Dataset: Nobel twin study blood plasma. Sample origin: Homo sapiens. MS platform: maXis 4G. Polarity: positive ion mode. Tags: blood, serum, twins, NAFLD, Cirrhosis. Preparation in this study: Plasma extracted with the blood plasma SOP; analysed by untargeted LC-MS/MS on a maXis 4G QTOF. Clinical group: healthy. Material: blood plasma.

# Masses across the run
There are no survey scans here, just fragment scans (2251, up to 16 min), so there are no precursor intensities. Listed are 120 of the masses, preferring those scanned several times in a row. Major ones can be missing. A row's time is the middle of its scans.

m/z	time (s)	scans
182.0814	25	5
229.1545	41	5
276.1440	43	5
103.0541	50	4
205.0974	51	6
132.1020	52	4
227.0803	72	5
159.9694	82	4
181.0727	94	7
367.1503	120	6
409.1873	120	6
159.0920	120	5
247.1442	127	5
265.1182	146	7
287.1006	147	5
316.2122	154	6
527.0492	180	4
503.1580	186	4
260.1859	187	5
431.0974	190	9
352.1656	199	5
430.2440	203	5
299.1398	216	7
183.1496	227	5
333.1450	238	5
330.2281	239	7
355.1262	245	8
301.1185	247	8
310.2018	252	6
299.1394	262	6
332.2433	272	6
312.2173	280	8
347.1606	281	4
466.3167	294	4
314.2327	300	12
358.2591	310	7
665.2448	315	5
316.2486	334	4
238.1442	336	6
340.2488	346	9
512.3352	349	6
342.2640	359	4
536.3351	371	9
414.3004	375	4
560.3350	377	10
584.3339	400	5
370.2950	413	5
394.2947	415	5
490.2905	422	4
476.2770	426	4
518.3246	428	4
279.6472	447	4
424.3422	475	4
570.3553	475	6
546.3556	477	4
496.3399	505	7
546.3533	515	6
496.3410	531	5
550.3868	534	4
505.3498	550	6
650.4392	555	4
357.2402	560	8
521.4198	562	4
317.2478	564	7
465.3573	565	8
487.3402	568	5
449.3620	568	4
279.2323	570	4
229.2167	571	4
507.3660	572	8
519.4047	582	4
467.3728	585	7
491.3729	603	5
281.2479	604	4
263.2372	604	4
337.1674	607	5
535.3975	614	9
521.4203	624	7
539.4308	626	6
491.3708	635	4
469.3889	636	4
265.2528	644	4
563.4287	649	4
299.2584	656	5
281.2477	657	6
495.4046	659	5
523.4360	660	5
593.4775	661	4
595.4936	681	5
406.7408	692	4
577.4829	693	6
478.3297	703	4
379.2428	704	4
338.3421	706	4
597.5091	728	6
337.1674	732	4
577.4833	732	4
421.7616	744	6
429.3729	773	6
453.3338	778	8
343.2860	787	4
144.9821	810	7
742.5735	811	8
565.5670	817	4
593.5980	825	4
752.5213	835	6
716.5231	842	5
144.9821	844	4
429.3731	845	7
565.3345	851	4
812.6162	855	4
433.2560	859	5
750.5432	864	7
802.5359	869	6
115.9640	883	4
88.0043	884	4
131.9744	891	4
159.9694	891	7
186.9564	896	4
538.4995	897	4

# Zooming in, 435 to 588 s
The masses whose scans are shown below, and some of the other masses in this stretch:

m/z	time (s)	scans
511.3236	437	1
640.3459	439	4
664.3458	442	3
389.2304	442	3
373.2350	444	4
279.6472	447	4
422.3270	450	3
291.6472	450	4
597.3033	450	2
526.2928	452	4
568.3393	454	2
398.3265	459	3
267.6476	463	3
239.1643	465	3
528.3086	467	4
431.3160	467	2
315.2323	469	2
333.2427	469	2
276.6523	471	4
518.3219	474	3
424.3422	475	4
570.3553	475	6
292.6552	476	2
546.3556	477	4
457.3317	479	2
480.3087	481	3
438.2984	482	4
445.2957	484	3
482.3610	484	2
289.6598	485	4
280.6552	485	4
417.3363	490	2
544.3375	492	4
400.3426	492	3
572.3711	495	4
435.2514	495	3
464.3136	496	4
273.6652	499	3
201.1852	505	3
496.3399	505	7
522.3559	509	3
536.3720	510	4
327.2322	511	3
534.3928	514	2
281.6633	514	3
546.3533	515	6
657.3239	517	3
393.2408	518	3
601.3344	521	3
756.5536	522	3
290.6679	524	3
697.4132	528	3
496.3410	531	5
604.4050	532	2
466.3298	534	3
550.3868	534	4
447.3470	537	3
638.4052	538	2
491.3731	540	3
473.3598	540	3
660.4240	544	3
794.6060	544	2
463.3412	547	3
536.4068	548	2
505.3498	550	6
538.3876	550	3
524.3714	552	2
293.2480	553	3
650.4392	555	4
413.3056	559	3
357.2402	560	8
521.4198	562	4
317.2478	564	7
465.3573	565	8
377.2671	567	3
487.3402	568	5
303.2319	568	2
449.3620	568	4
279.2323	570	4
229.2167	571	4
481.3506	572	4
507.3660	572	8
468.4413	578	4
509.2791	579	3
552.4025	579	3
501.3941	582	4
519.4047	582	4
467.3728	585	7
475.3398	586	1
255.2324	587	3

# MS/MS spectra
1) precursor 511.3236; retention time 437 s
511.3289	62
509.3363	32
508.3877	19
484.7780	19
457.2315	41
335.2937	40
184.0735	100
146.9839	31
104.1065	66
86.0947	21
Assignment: By mass alone: 104.1065 C5H14NO+. Often a marker: 104.1065 (choline); isomers are possible.

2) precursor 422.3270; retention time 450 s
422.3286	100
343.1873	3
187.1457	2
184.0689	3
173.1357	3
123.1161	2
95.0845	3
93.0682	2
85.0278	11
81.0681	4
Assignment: Ion formula probably C25H44NO4+.

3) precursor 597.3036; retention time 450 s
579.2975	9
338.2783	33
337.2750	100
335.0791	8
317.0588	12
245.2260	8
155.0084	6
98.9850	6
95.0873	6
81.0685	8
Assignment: Composition C27H50O12P+; not identified further. This scan alone may not settle the call.

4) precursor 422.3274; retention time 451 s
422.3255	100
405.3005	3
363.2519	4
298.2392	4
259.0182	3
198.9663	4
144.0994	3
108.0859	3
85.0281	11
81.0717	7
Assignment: Composition C25H44NO4+; not identified further. This scan alone may not settle the call.

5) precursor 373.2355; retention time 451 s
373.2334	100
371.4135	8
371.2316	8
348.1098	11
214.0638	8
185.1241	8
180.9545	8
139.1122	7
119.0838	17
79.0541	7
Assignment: Ion formula probably C21H34NaO4+.

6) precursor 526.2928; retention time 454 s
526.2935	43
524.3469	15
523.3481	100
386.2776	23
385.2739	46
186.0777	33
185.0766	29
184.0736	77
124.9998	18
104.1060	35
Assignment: Ion formula probably C27H45NO7P+.

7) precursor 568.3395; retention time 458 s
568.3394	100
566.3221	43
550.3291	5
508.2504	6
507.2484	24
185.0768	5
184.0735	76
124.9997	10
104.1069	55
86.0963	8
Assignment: Likely the lipid LPC 22:6 (C30H50NO7P, [M+H]+).
Assigned peaks:
86.0963 = C5H12N+
104.1069 = C5H14NO+
124.9997 = C2H6O4P+
184.0735 = C5H15NO4P+
550.3291 = C30H49NO6P+
568.3394 = precursor

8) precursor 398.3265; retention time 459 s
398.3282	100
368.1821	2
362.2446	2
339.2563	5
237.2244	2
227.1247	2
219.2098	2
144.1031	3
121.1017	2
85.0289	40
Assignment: Composition C23H44NO4+; not identified further. This scan alone may not settle the call.
Assigned peaks:
85.0289 = C4H5O2+
121.1017 = C9H13+
219.2098 = C16H27+
398.3282 = precursor

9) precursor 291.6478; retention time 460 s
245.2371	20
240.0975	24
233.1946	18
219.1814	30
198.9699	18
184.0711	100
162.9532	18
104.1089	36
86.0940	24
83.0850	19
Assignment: By mass alone: 83.0850 C6H11+.

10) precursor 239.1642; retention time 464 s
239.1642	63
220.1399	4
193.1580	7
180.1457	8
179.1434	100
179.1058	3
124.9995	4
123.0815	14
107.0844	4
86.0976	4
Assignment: Likely formula C14H22O3 ([M+H]+, ion C14H23O3+).
Assigned peaks:
179.1434 = C12H19O+
193.1580 = C13H21O+
239.1642 = precursor
Ranked candidates for C14H22O3 [M+H]+:
(4,4,6,7-tetramethyl-2-oxo-7-bicyclo[4.2.0]octanyl) acetate, CC(=O)OC1(C)CC2C(=O)CC(C)(C)CC21C (0.07)
COC1=C2CCCCC2(C)CCC1OC(C)=O (0.06)
(4-acetyl-1,7,7-trimethyl-2-bicyclo[2.2.1]heptanyl) acetate, CC(=O)OC1CC2(C(C)=O)CCC1(C)C2(C)C (0.05)
none of these (0.82)

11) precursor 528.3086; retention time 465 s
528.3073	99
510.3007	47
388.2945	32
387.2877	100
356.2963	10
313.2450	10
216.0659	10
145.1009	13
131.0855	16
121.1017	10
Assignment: Likely the lipid LPE 22:5 (C27H46NO7P, [M+H]+).
Assigned peaks:
121.1017 = C9H13+
131.0855 = C10H11+
145.1009 = C11H13+
216.0659 = C12H10NO3+
387.2877 = C25H39O3+
528.3073 = precursor

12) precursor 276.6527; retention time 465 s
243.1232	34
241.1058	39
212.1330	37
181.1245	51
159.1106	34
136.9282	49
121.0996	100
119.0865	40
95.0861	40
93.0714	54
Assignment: Unassigned.

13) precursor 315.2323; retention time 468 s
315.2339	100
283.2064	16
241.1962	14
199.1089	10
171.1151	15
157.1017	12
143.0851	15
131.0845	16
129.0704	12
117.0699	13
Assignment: Precursor loses CH4O to 283.2064. By mass alone: 157.1017 C12H13+, 143.0851 C11H11+, 129.0704 C10H9+, 117.0699 C9H9+.

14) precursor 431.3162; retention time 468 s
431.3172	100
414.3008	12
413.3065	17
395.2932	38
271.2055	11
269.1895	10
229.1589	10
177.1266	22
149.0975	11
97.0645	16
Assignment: Composition C27H43O4+; not identified further.

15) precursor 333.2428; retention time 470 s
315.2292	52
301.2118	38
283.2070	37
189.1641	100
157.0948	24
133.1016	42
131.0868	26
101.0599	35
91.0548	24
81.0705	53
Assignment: Composition C21H33O3+; not identified further.

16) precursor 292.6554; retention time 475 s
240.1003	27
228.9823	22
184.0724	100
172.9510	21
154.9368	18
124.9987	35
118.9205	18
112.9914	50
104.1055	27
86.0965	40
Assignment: By mass alone: 86.0965 C5H12N+.

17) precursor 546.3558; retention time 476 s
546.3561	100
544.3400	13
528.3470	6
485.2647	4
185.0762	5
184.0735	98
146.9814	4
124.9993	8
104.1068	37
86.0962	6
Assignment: Likely the lipid LPC 20:3 (C28H52NO7P, [M+H]+).
Assigned peaks:
86.0962 = C5H12N+
104.1068 = C5H14NO+
124.9993 = C2H6O4P+
184.0735 = C5H15NO4P+
546.3561 = precursor

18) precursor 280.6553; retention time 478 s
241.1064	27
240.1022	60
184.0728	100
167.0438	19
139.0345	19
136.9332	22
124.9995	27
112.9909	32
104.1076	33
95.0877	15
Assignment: Likely inorganic or metal-containing ion. This scan alone may not settle the call.

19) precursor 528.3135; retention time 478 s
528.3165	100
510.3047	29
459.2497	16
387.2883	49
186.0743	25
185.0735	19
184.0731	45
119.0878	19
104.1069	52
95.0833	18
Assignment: By mass alone: 104.1069 C5H14NO+. Often a marker: 104.1069 (choline); isomers are possible.

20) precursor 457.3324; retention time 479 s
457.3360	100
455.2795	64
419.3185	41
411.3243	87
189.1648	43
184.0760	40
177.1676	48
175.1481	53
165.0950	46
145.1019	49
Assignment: Unknown.

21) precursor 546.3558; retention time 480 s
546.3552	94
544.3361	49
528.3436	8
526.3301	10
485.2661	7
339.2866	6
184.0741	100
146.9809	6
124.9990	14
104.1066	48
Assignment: A weak lead: LPC 20:3, C28H52NO7P, [M+H]+. This scan alone may not settle the call.
Assigned peaks:
104.1066 = C5H14NO+
124.9990 = C2H6O4P+
184.0741 = C5H15NO4P+
528.3436 = C28H51NO6P+
546.3552 = precursor

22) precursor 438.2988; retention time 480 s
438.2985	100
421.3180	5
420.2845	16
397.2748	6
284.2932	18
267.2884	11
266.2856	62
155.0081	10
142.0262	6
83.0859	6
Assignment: Composition C21H45NO6P+; not identified further.

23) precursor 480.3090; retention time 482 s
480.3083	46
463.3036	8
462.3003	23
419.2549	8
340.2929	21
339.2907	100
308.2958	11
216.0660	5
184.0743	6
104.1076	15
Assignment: Composition C23H47NO7P+; not identified further.

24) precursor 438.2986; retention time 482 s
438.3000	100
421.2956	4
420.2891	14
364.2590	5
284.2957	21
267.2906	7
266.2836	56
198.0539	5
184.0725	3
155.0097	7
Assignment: Likely the lipid LPE O-16:1 (C21H44NO6P, [M+H]+).
Assigned peaks:
155.0097 = C3H8O5P+
184.0725 = C5H15NO4P+
266.2836 = C18H36N+
284.2957 = C18H38NO+
438.3000 = precursor

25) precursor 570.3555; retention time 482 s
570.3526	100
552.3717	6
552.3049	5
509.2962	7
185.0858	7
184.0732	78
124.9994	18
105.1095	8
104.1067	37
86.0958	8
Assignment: Likely the lipid LPC 22:5 (C30H52NO7P, [M+H]+).
Assigned peaks:
86.0958 = C5H12N+
104.1067 = C5H14NO+
124.9994 = C2H6O4P+
184.0732 = C5H15NO4P+
570.3526 = precursor

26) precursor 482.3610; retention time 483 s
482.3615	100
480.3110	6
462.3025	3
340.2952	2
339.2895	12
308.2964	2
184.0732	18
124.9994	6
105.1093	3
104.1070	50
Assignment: Likely the lipid LPC O-16:0 (C24H52NO6P, [M+H]+).
Assigned peaks:
104.1070 = C5H14NO+
124.9994 = C2H6O4P+
184.0732 = C5H15NO4P+
339.2895 = C21H39O3+
482.3615 = precursor

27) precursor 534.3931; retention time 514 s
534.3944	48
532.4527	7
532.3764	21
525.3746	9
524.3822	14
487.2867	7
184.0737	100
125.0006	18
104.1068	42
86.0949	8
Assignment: Composition C28H57NO6P+; not identified further. Class: Glycerophospholipids.
Assigned peaks:
104.1068 = C5H14NO+
125.0006 = C2H6O4P+
184.0737 = C5H15NO4P+
534.3944 = precursor

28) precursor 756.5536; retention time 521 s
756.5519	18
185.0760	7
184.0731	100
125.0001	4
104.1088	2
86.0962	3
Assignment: [M+H]+ of PC 34:3, C42H78NO8P (rule-based lipid annotation).
Assigned peaks:
184.0731 = C5H15NO4P+
756.5519 = precursor

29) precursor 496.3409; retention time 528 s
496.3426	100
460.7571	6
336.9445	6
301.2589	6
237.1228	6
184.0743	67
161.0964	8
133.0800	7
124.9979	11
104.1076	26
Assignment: [M+H]+ of LPC 16:0, C24H50NO7P (rule-based lipid annotation).
Assigned peaks:
104.1076 = C5H14NO+
161.0964 = C11H13O+
496.3426 = precursor

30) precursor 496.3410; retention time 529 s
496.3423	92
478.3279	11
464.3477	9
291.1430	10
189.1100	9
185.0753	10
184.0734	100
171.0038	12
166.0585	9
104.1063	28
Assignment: lysophosphatidylcholine; LPC 16:0; C24H50NO7P; [M+H]+.
Assigned peaks:
104.1063 = C5H14NO+
184.0734 = C5H15NO4P+
478.3279 = C24H49NO6P+
496.3423 = precursor

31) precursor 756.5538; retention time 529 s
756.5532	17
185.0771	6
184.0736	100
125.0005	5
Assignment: phosphatidylcholine; PC 34:3; C42H78NO8P; [M+H]+.
Assigned peaks:
125.0005 = C2H6O4P+
184.0736 = C5H15NO4P+
756.5532 = precursor

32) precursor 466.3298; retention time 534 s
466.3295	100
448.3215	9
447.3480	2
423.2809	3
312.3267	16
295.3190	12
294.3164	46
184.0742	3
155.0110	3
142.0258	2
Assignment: Likely formula C23H48NO6P ([M+H]+, ion C23H49NO6P+). Class: Glycerophospholipids.
Assigned peaks:
142.0258 = C2H9NO4P+
155.0110 = C3H8O5P+
184.0742 = C5H15NO4P+
294.3164 = C20H40N+
312.3267 = C20H42NO+
466.3295 = precursor
Ranked candidates for C23H48NO6P [M+H]+:
CCCCCCCCC=CCCCCCCCCNCCOP(=O)(O)OCC(O)CO (in silico) (0.09)
none of these (0.91)

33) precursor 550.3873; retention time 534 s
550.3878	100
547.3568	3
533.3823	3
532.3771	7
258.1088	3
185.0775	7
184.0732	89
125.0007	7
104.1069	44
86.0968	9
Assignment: Lipid: LPC 20:1 (C28H56NO7P, [M+H]+). Double-bond position and branching are not determined.
Assigned peaks:
86.0968 = C5H12N+
104.1069 = C5H14NO+
125.0007 = C2H6O4P+
184.0732 = C5H15NO4P+
532.3771 = C28H55NO6P+
550.3878 = precursor

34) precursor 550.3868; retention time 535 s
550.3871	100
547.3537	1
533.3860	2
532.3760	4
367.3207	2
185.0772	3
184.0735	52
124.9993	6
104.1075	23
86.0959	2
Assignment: Level 3: LPC 20:1 | C28H56NO7P | [M+H]+.
Assigned peaks:
86.0959 = C5H12N+
104.1075 = C5H14NO+
124.9993 = C2H6O4P+
184.0735 = C5H15NO4P+
532.3760 = C28H55NO6P+
550.3871 = precursor

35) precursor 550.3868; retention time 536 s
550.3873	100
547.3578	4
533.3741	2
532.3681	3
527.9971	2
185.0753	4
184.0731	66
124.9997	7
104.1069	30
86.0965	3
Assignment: Lipid: LPC 20:1 (C28H56NO7P, [M+H]+).
Assigned peaks:
86.0965 = C5H12N+
104.1069 = C5H14NO+
124.9997 = C2H6O4P+
184.0731 = C5H15NO4P+
550.3873 = precursor

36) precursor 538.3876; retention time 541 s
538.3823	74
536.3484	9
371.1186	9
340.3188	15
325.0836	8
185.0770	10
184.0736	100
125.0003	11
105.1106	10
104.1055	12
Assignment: LPC 19:0, C27H56NO7P, [M+H]+; lysophosphatidylcholine by its class-specific fragments.
Assigned peaks:
125.0003 = C2H6O4P+
184.0736 = C5H15NO4P+
538.3823 = precursor

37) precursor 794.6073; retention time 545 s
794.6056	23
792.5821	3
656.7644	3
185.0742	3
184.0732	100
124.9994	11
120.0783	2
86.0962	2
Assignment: ether phosphatidylcholine; PC O-38:5; C46H84NO7P; [M+H]+. Only the total of carbons and double bonds is known.
Assigned peaks:
124.9994 = C2H6O4P+
184.0732 = C5H15NO4P+
794.6056 = precursor

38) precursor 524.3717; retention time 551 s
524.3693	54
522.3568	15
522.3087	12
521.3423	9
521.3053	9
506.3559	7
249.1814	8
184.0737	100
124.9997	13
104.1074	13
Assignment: [M+H]+ of LPC 18:0, C26H54NO7P (rule-based lipid annotation).
Assigned peaks:
104.1074 = C5H14NO+
124.9997 = C2H6O4P+
184.0737 = C5H15NO4P+
524.3693 = precursor

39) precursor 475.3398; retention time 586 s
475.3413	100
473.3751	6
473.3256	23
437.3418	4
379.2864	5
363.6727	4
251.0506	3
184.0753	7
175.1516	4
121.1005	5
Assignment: By mass alone: 121.1005 C9H13+.

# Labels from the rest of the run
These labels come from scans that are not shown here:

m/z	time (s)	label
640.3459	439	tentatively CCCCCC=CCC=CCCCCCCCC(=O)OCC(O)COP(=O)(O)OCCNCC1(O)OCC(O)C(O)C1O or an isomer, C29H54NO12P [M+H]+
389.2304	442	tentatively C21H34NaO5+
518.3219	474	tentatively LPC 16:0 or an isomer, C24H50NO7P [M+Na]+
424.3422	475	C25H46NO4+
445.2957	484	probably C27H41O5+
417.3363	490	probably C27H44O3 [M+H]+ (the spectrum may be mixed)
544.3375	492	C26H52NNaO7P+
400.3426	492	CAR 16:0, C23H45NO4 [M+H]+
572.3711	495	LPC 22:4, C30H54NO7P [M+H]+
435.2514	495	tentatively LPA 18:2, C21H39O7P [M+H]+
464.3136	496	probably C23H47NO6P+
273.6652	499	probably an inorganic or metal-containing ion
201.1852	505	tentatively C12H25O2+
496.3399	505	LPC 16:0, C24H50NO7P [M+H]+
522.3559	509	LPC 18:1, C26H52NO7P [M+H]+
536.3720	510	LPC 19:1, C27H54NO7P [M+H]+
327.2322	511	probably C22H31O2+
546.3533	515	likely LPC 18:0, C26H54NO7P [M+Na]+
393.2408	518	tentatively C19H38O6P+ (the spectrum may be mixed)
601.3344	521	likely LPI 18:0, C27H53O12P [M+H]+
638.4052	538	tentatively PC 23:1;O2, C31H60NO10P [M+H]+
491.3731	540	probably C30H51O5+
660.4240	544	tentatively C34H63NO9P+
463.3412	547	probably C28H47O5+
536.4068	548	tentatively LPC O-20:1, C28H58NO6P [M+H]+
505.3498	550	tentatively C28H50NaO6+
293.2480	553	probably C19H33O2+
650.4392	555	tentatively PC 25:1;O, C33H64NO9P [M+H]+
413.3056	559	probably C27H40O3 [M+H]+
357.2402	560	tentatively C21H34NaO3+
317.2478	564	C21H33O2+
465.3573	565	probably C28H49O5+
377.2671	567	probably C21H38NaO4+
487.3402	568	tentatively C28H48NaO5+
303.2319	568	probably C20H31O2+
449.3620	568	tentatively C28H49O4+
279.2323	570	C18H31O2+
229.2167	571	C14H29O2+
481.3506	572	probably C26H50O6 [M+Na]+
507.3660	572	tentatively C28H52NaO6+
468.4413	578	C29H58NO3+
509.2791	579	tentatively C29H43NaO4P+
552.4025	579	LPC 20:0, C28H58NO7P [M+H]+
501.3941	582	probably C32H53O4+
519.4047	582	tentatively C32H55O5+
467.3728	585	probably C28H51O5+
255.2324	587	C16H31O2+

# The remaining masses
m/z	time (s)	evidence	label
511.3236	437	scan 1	unknown
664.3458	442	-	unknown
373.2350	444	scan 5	tentatively C21H34NaO4+
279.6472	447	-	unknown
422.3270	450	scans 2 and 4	tentatively C25H44NO4+
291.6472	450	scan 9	unknown
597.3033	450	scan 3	probably C27H50O12P+
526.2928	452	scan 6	tentatively C27H45NO7P+
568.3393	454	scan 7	likely LPC 22:6, C30H50NO7P [M+H]+
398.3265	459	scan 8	probably C23H44NO4+
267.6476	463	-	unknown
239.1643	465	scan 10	probably C14H22O3 [M+H]+
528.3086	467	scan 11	likely LPE 22:5, C27H46NO7P [M+H]+
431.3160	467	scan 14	probably C27H43O4+
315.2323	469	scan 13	unknown
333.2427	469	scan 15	probably C21H33O3+
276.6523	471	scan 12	unknown
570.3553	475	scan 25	likely LPC 22:5, C30H52NO7P [M+H]+
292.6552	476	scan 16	unknown
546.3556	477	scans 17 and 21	likely LPC 20:3, C28H52NO7P [M+H]+
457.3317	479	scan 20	unknown
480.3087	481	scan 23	probably C23H47NO7P+
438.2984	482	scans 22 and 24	likely LPE O-16:1, C21H44NO6P [M+H]+
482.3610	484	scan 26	likely LPC O-16:0, C24H52NO6P [M+H]+
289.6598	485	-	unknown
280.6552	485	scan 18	probably an inorganic or metal-containing ion
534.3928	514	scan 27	C28H57NO6P+
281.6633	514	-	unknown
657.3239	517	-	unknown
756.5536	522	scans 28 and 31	PC 34:3, C42H78NO8P [M+H]+
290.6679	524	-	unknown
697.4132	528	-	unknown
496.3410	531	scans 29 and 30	LPC 16:0, C24H50NO7P [M+H]+
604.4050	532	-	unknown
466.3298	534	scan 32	probably C23H48NO6P [M+H]+
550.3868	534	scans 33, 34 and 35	LPC 20:1, C28H56NO7P [M+H]+
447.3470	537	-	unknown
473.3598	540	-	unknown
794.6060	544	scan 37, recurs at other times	PC O-38:5, C46H84NO7P [M+H]+ (perhaps background, or a peak's tail)
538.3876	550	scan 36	LPC 19:0, C27H56NO7P [M+H]+
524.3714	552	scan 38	LPC 18:0, C26H54NO7P [M+H]+
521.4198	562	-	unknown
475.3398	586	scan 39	unknown